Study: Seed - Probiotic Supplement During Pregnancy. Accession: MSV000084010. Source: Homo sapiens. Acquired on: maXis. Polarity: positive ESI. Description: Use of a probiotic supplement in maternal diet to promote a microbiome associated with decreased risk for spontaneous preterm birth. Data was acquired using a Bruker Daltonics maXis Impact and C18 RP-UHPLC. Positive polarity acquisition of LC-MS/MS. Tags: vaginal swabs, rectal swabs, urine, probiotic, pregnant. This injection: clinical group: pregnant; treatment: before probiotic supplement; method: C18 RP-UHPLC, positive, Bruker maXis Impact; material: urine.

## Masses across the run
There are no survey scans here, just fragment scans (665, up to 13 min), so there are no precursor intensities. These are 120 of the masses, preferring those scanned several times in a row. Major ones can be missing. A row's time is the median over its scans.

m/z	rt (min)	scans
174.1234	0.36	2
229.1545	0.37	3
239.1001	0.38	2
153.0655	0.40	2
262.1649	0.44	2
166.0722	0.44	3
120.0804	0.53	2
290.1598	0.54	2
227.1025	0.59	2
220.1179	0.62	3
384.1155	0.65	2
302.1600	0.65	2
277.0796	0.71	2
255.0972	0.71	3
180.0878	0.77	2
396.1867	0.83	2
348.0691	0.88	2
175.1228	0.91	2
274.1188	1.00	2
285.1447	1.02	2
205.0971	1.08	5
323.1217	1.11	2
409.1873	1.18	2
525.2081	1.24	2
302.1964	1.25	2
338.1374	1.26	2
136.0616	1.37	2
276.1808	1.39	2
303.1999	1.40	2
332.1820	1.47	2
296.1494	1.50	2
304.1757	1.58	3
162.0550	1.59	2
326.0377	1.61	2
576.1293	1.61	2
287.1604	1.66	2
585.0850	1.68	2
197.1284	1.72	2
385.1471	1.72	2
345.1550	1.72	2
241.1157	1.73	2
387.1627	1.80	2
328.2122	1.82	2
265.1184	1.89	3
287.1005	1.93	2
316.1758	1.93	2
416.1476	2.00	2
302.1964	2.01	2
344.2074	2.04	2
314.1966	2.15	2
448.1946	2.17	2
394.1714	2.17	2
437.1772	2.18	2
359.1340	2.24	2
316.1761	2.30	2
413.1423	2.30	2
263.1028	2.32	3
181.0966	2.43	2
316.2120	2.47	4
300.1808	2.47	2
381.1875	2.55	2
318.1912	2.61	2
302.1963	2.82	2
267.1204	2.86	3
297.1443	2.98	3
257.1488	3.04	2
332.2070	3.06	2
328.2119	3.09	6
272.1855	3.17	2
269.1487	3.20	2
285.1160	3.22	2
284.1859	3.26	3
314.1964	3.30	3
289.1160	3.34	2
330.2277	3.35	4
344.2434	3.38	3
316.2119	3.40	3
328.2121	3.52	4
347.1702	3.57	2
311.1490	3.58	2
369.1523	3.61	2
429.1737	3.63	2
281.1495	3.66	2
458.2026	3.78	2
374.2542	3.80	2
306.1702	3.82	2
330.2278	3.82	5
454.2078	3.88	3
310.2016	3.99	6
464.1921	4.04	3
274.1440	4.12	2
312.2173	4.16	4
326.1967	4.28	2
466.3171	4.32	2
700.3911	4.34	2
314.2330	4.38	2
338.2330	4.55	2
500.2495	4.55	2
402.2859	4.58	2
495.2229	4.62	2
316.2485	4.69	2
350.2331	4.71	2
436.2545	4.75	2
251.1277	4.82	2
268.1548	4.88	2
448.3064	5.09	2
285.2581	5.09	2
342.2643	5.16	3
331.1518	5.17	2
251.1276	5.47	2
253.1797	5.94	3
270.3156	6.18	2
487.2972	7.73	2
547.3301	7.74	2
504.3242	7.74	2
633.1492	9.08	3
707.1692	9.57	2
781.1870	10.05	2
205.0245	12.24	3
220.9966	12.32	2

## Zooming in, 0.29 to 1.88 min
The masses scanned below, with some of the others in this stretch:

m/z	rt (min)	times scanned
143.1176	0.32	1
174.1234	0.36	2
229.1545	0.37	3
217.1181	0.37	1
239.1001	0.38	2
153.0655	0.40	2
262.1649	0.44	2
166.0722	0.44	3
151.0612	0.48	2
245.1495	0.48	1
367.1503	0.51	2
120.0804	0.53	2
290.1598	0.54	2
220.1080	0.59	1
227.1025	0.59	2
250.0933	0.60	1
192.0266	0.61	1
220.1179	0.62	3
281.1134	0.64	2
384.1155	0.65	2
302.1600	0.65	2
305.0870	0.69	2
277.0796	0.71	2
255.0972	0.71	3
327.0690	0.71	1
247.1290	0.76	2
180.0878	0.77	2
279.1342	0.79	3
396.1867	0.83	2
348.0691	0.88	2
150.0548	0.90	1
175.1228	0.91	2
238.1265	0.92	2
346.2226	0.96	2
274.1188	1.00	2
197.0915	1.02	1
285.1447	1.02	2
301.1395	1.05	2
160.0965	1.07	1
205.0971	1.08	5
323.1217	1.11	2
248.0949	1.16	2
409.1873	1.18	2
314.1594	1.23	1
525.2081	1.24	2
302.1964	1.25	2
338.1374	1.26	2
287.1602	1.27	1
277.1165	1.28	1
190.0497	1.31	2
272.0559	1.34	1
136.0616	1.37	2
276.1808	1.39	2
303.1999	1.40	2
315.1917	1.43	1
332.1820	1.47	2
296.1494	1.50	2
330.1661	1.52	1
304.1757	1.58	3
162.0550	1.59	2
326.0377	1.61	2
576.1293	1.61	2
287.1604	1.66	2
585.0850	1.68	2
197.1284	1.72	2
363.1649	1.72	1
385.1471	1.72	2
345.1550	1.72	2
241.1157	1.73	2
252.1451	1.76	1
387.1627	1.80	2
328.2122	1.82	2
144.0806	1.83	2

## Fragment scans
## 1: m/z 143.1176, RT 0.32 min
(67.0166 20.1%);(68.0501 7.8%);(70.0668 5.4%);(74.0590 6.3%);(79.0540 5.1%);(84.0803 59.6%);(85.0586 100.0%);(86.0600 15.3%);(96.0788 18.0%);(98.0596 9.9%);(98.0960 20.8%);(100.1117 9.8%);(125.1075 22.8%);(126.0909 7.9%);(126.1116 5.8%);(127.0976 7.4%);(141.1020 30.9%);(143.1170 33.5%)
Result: The ion is C7H15N2O+.

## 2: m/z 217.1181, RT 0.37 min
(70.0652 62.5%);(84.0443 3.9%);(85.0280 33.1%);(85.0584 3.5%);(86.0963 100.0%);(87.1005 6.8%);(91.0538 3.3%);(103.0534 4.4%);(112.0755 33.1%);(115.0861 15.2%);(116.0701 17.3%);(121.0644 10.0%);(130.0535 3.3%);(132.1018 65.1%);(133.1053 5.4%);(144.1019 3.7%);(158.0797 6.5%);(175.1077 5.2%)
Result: [M+H]+ of C9H16N2O4, probably 2,5-Bis(acetylamino)pentanoic acid, CC(=O)NCCCC(NC(C)=O)C(=O)O. Class: Carboxylic acids and derivatives.
Structure candidates for C9H16N2O4 [M+H]+, most likely first:
- 0.80 2,5-Bis(acetylamino)pentanoic acid, CC(=O)NCCCC(NC(C)=O)C(=O)O
- 0.20 something else
Fragment ions:
- 70.0652 = C4H8N+
- 85.0280 = C4H5O2+
- 86.0963 = C5H12N+
- 103.0534 = C8H7+
- 112.0755 = C6H10NO+
- 115.0861 = C5H11N2O+
- 116.0701 = C5H10NO2+
- 121.0644 = C8H9O+
- 132.1018 = C6H14NO2+
- 175.1077 = C7H15N2O3+

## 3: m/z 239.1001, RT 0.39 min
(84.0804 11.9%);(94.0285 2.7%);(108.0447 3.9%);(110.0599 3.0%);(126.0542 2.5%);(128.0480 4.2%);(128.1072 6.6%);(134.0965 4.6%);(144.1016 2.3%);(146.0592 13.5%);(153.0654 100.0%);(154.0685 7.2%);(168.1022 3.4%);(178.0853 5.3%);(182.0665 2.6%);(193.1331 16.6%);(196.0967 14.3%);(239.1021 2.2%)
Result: Comes out with scan 2, and the two masses fit one molecule, C9H16N2O4, as [M+H]+ there and [M+Na]+ here. That would make the ion C9H16N2NaO4+.
Structure candidates for C9H16N2O4 [M+Na]+, most likely first:
- 0.14 N-acetyltheanine, CCNC(=O)CCC(NC(C)=O)C(=O)O
- 0.86 something else
Fragment ions:
- 84.0804 = C5H10N+
- 128.1072 = C7H14NO+
- 146.0592 = C9H8NO+
- 153.0654 = C7H9N2O2+
- 239.1021 = C9H16N2NaO4+ (precursor)

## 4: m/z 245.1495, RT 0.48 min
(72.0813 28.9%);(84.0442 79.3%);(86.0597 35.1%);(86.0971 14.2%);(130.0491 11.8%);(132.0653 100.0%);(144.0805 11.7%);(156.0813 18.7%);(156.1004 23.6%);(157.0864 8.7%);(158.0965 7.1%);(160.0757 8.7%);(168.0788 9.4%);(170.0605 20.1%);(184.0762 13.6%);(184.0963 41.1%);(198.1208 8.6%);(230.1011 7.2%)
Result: C11H21N2O4+; most likely C11H20N2O4 as [M+H]+. No structure assigned. Class: Carboxylic acids and derivatives.
Fragment ions:
- 72.0813 = C4H10N+
- 84.0442 = C4H6NO+
- 86.0597 = C4H8NO+
- 86.0971 = C5H12N+
- 130.0491 = C5H8NO3+
- 132.0653 = C5H10NO3+
- 144.0805 = C10H10N+
- 156.0813 = C11H10N+
- 160.0757 = C10H10NO+
- 184.0963 = C9H14NO3+

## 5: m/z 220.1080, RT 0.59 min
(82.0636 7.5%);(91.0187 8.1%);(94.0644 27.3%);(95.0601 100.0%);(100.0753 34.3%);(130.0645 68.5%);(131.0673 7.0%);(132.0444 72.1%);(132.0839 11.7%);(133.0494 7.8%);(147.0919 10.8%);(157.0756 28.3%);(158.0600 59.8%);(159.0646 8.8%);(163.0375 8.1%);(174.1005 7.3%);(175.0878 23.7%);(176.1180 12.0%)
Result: Ion formula probably C11H14N3O2+.
Structure candidates for C11H13N3O2 [M+H]+, most likely first:
- 0.14 2-amino-3-(2-oxo-1,3-dihydroindol-3-yl)propanamide, NC(=O)C(N)CC1C(=O)Nc2ccccc21
- 0.86 something else
Fragment ions:
- 94.0644 = C6H8N+
- 95.0601 = C5H7N2+
- 100.0753 = C5H10NO+
- 130.0645 = C9H8N+
- 132.0444 = C8H6NO+
- 147.0919 = C9H11N2+
- 157.0756 = C10H9N2+
- 158.0600 = C10H8NO+
- 176.1180 = C10H14N3+

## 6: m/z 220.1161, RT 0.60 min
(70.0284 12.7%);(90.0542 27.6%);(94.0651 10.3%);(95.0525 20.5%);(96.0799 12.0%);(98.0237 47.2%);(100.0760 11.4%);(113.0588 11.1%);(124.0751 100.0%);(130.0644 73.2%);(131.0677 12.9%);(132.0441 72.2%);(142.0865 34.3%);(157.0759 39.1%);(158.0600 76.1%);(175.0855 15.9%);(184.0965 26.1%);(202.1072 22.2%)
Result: By mass alone: 130.0644 C9H8N+, 96.0799 C6H10N+, 94.0651 C6H8N+, 90.0542 C3H8NO2+, 70.0284 C3H4NO+.

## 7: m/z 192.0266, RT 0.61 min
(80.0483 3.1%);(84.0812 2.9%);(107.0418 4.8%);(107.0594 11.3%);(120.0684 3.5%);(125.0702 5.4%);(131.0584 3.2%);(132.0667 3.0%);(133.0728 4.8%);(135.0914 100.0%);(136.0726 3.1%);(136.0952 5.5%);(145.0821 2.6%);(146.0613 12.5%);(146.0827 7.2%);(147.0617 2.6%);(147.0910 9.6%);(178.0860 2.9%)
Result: The ion is C7H7NNaO4+. This ion alone may not settle the call. Much of the strong signal is not assigned to this ion.

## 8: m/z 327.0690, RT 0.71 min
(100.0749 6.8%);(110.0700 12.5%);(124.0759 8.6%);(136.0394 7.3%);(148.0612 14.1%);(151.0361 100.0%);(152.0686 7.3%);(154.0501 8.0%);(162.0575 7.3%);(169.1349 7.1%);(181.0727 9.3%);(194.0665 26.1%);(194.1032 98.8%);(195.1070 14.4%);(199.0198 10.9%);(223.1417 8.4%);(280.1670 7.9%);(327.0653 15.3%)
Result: C12H16NaO9+; most likely C12H16O9 as [M+Na]+. No structure assigned. Much of the strong signal is not assigned to this ion.

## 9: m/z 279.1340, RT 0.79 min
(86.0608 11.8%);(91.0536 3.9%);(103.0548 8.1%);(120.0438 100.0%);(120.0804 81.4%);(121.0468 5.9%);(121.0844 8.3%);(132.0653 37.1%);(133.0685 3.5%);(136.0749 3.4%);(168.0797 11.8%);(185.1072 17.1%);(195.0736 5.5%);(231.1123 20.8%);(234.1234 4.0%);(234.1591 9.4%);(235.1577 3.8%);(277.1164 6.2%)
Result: C14H19N2O4+; most likely C14H18N2O4 as [M+H]+. No structure assigned. A better scan would help confirm this.
Fragment ions:
- 86.0608 = C4H8NO+
- 103.0548 = C8H7+
- 120.0438 = C7H6NO+
- 120.0804 = C8H10N+
- 132.0653 = C5H10NO3+
- 168.0797 = C12H10N+
- 185.1072 = C12H13N2+
- 231.1123 = C13H15N2O2+

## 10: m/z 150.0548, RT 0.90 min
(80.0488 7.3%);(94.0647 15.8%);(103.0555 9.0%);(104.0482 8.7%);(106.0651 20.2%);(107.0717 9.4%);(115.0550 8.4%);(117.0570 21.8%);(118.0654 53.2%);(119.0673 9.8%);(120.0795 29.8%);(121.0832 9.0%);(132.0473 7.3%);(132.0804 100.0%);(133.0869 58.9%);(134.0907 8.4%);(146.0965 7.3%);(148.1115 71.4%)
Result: Ion formula probably C8H8NO2+. Much of the strong signal is not assigned to this ion.

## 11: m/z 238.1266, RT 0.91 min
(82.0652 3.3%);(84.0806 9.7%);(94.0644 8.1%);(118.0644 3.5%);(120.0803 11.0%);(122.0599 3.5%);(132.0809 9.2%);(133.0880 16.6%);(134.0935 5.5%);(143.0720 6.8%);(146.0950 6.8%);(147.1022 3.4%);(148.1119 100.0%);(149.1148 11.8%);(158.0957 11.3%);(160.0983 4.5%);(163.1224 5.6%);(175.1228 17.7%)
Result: The ion is C12H17N2O3+. The selected precursor is its M+1 isotope peak.

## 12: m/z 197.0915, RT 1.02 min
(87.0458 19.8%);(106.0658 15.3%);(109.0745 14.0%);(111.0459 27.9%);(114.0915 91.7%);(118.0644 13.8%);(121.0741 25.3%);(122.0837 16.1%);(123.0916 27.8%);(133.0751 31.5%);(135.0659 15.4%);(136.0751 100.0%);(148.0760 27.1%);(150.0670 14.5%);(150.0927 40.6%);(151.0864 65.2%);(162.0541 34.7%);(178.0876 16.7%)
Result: C9H13N2O3+; most likely C9H12N2O3 as [M+H]+. No structure assigned.
Fragment ions:
- 106.0658 = C7H8N+
- 114.0915 = C6H12NO+
- 118.0644 = C8H8N+
- 122.0837 = C7H10N2+•
- 123.0916 = C7H11N2+
- 133.0751 = C8H9N2+
- 136.0751 = C8H10NO+
- 151.0864 = C8H11N2O+
- 162.0541 = C9H8NO2+

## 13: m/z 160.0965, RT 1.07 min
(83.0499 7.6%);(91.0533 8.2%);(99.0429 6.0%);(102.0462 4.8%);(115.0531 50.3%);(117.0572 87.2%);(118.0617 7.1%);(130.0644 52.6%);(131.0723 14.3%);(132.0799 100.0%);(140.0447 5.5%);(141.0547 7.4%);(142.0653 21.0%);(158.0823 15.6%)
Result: Ion formula probably C7H14NO3+. Much of the strong signal is not assigned to this ion.

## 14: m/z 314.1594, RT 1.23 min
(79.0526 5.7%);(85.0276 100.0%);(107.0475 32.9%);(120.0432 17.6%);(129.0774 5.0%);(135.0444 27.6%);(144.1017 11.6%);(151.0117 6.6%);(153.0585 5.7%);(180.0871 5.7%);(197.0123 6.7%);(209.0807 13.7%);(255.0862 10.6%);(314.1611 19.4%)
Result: C15H24NO6+; most likely C15H23NO6 as [M+H]+. No structure assigned. Class: Fatty Acyls.
Fragment ions:
- 85.0276 = C4H5O2+
- 120.0432 = C7H6NO+
- 135.0444 = C8H7O2+
- 144.1017 = C7H14NO2+
- 180.0871 = C6H14NO5+
- 209.0807 = C11H13O4+
- 255.0862 = C12H15O6+
- 314.1611 = C15H24NO6+ (precursor)

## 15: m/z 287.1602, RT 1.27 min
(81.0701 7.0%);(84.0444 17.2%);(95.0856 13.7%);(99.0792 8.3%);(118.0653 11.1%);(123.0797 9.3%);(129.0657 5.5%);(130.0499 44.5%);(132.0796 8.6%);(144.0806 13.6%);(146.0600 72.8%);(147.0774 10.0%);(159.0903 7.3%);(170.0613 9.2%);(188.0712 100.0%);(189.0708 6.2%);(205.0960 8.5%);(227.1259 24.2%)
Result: C13H23N2O5+; most likely C13H22N2O5 as [M+H]+. No structure assigned.
Fragment ions:
- 81.0701 = C6H9+
- 84.0444 = C4H6NO+
- 95.0856 = C7H11+
- 118.0653 = C8H8N+
- 123.0797 = C8H11O+
- 129.0657 = C5H9N2O2+
- 130.0499 = C5H8NO3+
- 132.0796 = C9H10N+
- 144.0806 = C10H10N+
- 146.0600 = C9H8NO+
- 205.0960 = C11H13N2O2+

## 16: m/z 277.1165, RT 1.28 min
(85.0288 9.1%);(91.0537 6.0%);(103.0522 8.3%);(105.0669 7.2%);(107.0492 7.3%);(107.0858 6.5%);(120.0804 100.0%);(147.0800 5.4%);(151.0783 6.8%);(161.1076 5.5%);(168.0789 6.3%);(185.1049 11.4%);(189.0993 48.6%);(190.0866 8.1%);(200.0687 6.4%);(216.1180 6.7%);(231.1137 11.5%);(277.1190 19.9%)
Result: By mass alone: 161.1076 C10H13N2+, 120.0804 C8H10N+, 107.0858 C8H11+, 107.0492 C7H7O+, 91.0537 C7H7+, 85.0288 C4H5O2+.

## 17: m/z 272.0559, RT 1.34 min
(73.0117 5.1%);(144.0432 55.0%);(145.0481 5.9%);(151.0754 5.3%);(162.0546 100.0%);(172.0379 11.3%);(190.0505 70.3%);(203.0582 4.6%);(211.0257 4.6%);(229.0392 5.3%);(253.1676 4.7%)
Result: C9H15NNaO5S+; most likely C9H15NO5S as [M+Na]+. No structure assigned. This ion alone may not settle the call.
Fragment ions:
- 144.0432 = C9H6NO+
- 162.0546 = C9H8NO2+
- 190.0505 = C5H13NNaO3S+

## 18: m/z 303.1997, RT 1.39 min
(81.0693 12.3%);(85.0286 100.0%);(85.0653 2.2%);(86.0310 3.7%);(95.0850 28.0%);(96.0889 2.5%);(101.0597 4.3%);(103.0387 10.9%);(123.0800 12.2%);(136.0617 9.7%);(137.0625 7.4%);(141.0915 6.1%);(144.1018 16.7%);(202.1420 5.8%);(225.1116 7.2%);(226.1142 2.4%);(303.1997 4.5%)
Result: By mass alone: 136.0617 C5H6N5+, 103.0387 C4H7O3+, 95.0850 C7H11+, 85.0286 C4H5O2+, 81.0693 C6H9+.

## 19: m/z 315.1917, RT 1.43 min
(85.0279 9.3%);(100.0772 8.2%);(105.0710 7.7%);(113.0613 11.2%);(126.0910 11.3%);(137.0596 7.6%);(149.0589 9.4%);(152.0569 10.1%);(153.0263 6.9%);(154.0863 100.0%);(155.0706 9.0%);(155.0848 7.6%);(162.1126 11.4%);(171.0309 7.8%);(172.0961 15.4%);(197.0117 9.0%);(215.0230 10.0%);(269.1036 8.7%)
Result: Ion formula probably C15H27N2O5+.
Fragment ions:
- 85.0279 = C4H5O2+
- 126.0910 = C7H12NO+
- 137.0596 = C8H9O2+
- 149.0589 = C9H9O2+
- 152.0569 = C7H8N2O2+•
- 154.0863 = C8H12NO2+
- 155.0706 = C8H11O3+
- 155.0848 = C12H11+
- 162.1126 = C7H16NO3+
- 172.0961 = C8H14NO3+

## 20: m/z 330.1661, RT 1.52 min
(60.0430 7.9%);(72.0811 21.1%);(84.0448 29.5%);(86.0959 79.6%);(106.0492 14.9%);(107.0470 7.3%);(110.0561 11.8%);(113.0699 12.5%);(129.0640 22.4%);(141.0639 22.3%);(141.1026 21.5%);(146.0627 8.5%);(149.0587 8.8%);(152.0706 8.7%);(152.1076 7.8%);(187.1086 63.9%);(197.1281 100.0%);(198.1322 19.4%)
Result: C14H24N3O6+; most likely C14H23N3O6 as [M+H]+. No structure assigned.
Fragment ions:
- 72.0811 = C4H10N+
- 84.0448 = C4H6NO+
- 86.0959 = C5H12N+
- 106.0492 = C3H8NO3+
- 113.0699 = C5H9N2O+
- 141.1026 = C7H13N2O+
- 149.0587 = C9H9O2+
- 152.0706 = C8H10NO2+
- 152.1076 = C9H14NO+
- 197.1281 = C10H17N2O2+

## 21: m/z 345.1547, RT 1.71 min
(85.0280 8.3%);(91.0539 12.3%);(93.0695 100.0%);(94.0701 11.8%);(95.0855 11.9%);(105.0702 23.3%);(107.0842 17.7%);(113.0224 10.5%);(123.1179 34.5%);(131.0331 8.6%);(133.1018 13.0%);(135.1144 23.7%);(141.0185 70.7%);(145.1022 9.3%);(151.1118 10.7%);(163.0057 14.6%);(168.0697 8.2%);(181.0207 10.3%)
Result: Ion formula probably C16H25O8+.
Fragment ions:
- 85.0280 = C4H5O2+
- 91.0539 = C7H7+
- 93.0695 = C7H9+
- 95.0855 = C7H11+
- 105.0702 = C8H9+
- 113.0224 = C5H5O3+
- 131.0331 = C5H7O4+
- 133.1018 = C10H13+
- 141.0185 = C6H5O4+
- 151.1118 = C10H15O+

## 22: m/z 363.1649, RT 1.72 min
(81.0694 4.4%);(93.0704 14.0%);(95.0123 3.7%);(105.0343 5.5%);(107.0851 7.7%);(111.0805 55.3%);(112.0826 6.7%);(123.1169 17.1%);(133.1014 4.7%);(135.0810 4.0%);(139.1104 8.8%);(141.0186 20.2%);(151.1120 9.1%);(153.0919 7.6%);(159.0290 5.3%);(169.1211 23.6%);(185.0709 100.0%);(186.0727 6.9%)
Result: Ion formula probably C16H27O9+.
Fragment ions:
- 81.0694 = C6H9+
- 93.0704 = C7H9+
- 107.0851 = C8H11+
- 111.0805 = C7H11O+
- 123.1169 = C9H15+
- 133.1014 = C10H13+
- 141.0186 = C6H5O4+
- 151.1120 = C10H15O+
- 159.0290 = C6H7O5+
- 169.1211 = C10H17O2+

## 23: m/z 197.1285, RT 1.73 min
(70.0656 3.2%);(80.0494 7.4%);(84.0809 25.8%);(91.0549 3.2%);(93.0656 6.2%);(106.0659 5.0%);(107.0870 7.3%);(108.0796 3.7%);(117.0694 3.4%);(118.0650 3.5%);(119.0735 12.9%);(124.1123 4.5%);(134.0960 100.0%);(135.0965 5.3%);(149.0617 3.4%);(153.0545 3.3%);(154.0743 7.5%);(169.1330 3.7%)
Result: Tentatively alpha-Amino-1H-pyrrole-1-hexanoic acid, NC(CCCCn1cccc1)C(=O)O (C10H16N2O2, [M+H]+).
Structure candidates for C10H16N2O2 [M+H]+, most likely first:
- 0.56 alpha-Amino-1H-pyrrole-1-hexanoic acid, NC(CCCCn1cccc1)C(=O)O
- 0.05 2-amino-6-(1H-pyrrol-2-yl)hexanoic acid, NC(CCCCc1ccc[nH]1)C(=O)O
- 0.39 something else
Fragment ions:
- 80.0494 = C5H6N+
- 84.0809 = C5H10N+
- 93.0656 = C2H9N2O2+
- 106.0659 = C7H8N+
- 119.0735 = C8H9N+•
- 124.1123 = C8H14N+
- 134.0960 = C9H12N+

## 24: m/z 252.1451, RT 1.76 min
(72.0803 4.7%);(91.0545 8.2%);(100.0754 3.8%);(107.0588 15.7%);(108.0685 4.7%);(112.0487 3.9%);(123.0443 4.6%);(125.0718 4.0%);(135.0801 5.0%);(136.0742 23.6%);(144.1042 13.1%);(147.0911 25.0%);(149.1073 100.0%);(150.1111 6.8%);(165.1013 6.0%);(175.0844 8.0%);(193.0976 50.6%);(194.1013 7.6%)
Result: Ranked ion formulas (unconfirmed): C11H18N5O2+ 0.31. By mass alone: 149.1073 C9H13N2+, 147.0911 C9H11N2+.

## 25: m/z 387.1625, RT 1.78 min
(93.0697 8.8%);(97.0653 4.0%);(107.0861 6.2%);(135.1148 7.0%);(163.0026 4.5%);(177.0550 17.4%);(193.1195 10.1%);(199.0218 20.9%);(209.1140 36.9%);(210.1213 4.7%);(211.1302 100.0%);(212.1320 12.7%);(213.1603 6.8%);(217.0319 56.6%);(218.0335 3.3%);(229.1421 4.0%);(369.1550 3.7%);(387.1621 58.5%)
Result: C16H28NaO9+; most likely C16H28O9 as [M+Na]+. No structure assigned.
Fragment ions:
- 93.0697 = C7H9+
- 107.0861 = C8H11+
- 177.0550 = C10H9O3+
- 193.1195 = C10H18NaO2+
- 199.0218 = C6H8NaO6+
- 209.1140 = C10H18NaO3+
- 211.1302 = C10H20NaO3+
- 217.0319 = C6H10NaO7+
- 387.1621 = C16H28NaO9+ (precursor)

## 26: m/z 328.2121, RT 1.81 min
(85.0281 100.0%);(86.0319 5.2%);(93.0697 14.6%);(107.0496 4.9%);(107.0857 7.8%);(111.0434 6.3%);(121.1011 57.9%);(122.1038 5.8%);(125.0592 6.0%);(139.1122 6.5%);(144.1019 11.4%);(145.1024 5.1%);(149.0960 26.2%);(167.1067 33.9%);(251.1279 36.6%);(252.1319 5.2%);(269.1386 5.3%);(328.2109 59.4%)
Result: Level 3: CAR 10:2;O | C17H29NO5 | [M+H]+.
Fragment ions:
- 85.0281 = C4H5O2+
- 93.0697 = C7H9+
- 107.0496 = C7H7O+
- 107.0857 = C8H11+
- 111.0434 = C6H7O2+
- 121.1011 = C9H13+
- 125.0592 = C7H9O2+
- 139.1122 = C9H15O+
- 144.1019 = C7H14NO2+
- 149.0960 = C10H13O+
- 167.1067 = C10H15O2+
- 251.1279 = C14H19O4+
- 269.1386 = C14H21O5+
- 328.2109 = C17H30NO5+ (precursor)

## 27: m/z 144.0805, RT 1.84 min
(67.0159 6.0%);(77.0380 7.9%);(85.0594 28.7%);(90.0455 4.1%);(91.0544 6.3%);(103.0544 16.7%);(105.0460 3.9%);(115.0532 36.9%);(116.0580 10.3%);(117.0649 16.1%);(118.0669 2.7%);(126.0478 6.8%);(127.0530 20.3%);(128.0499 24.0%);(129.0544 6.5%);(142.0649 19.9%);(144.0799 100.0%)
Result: The ion is C10H10N+. Class: Indoles and derivatives. A better scan would help confirm this.
Fragment ions:
- 77.0380 = C6H5+
- 90.0455 = C7H6+•
- 91.0544 = C7H7+
- 103.0544 = C8H7+
- 115.0532 = C9H7+
- 127.0530 = C10H7+
- 128.0499 = C9H6N+
- 144.0799 = C10H10N+ (precursor)

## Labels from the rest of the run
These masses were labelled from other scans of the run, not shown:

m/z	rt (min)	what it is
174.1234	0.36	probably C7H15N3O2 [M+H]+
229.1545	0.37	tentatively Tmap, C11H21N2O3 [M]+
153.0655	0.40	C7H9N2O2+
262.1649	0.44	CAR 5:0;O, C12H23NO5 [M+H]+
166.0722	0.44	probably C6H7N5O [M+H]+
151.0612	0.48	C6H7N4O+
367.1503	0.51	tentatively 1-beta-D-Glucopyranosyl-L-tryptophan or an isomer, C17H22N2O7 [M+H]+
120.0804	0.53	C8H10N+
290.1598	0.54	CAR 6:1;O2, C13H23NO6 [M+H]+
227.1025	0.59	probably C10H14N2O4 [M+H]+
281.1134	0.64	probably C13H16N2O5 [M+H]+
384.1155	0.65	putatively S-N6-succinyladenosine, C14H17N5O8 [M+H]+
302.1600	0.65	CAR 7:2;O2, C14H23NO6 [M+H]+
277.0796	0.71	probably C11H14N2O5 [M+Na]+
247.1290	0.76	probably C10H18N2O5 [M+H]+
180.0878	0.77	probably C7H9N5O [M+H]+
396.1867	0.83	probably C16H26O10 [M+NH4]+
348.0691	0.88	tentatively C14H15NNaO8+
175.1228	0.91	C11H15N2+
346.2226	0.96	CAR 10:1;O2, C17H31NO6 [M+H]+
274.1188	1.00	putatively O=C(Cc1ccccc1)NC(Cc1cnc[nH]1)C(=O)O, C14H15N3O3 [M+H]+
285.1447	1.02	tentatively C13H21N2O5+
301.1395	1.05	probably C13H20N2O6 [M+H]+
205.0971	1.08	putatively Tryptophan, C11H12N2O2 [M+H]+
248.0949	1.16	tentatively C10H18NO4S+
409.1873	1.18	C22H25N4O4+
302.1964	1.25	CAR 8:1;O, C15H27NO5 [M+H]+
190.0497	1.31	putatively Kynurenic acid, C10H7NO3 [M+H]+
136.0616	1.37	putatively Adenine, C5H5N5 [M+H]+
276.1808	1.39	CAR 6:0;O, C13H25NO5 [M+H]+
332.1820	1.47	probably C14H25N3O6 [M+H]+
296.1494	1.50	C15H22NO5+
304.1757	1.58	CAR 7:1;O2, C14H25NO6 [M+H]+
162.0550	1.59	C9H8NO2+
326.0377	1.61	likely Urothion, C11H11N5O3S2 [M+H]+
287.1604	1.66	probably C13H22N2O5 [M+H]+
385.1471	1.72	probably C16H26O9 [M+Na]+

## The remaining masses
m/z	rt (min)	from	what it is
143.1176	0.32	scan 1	probably C7H15N2O+
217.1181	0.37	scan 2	likely 2,5-Bis(acetylamino)pentanoic acid, C9H16N2O4 [M+H]+
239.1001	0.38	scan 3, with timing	probably [M+Na]+ of the molecule that gives 217.1181 (likely 2,5-Bis(acetylamino)pentanoic acid)
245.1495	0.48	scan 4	probably C11H20N2O4 [M+H]+
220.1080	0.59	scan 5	tentatively C11H14N3O2+
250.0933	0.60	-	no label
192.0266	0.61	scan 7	probably C7H7NNaO4+ (the spectrum may be mixed)
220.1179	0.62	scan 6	no label
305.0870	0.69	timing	probably [M+H]+ of the molecule that gives 327.0690 (C12H16O9)
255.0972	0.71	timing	probably [M+H]+ of the molecule that gives 277.0796 (C11H14N2O5)
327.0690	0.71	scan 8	probably C12H16O9 [M+Na]+ (the spectrum may be mixed)
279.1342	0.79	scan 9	probably C14H18N2O4 [M+H]+
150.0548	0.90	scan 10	tentatively C8H8NO2+ (the spectrum may be mixed)
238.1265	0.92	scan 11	perhaps an isotope peak of C12H17N2O3+
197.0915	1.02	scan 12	probably C9H12N2O3 [M+H]+
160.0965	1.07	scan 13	tentatively C7H14NO3+ (the spectrum may be mixed)
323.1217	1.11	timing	probably [M+Na]+ of the molecule that gives 301.1395 (C13H20N2O6)
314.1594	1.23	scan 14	probably C15H23NO6 [M+H]+
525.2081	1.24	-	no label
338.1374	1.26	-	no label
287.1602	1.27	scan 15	probably C13H22N2O5 [M+H]+
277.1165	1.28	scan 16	no label
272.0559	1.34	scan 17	probably C9H15NO5S [M+Na]+
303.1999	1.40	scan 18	no label
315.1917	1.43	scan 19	tentatively C15H27N2O5+
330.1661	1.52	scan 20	probably C14H23N3O6 [M+H]+
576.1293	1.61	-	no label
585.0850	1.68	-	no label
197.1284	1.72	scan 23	tentatively alpha-Amino-1H-pyrrole-1-hexanoic acid, C10H16N2O2 [M+H]+
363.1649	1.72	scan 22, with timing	probably [M+H]+ of the molecule that gives 385.1471 (C16H26O9)
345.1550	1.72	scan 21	tentatively C16H25O8+
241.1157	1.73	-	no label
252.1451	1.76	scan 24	no label
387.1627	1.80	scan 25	probably C16H28O9 [M+Na]+
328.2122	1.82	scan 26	CAR 10:2;O, C17H29NO5 [M+H]+
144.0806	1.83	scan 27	probably C10H10N+

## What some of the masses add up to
- At 0.37 min, 2 masses probably come from one molecule, likely 2,5-Bis(acetylamino)pentanoic acid (C9H16N2O4): 217.1181 [M+H]+ and 239.1001 [M+Na]+.
- At 0.71 min, 2 masses probably come from one molecule, C11H14N2O5: 277.0796 [M+Na]+ and 255.0972 [M+H]+.
- At 0.71 min, 2 masses probably come from one molecule, C12H16O9: 327.0690 [M+Na]+ and 305.0870 [M+H]+.
- At 1.05 min, 2 masses probably come from one molecule, C13H20N2O6: 301.1395 [M+H]+ and 323.1217 [M+Na]+.
- At 1.72 min, 2 masses probably come from one molecule, C16H26O9: 385.1471 [M+Na]+ and 363.1649 [M+H]+.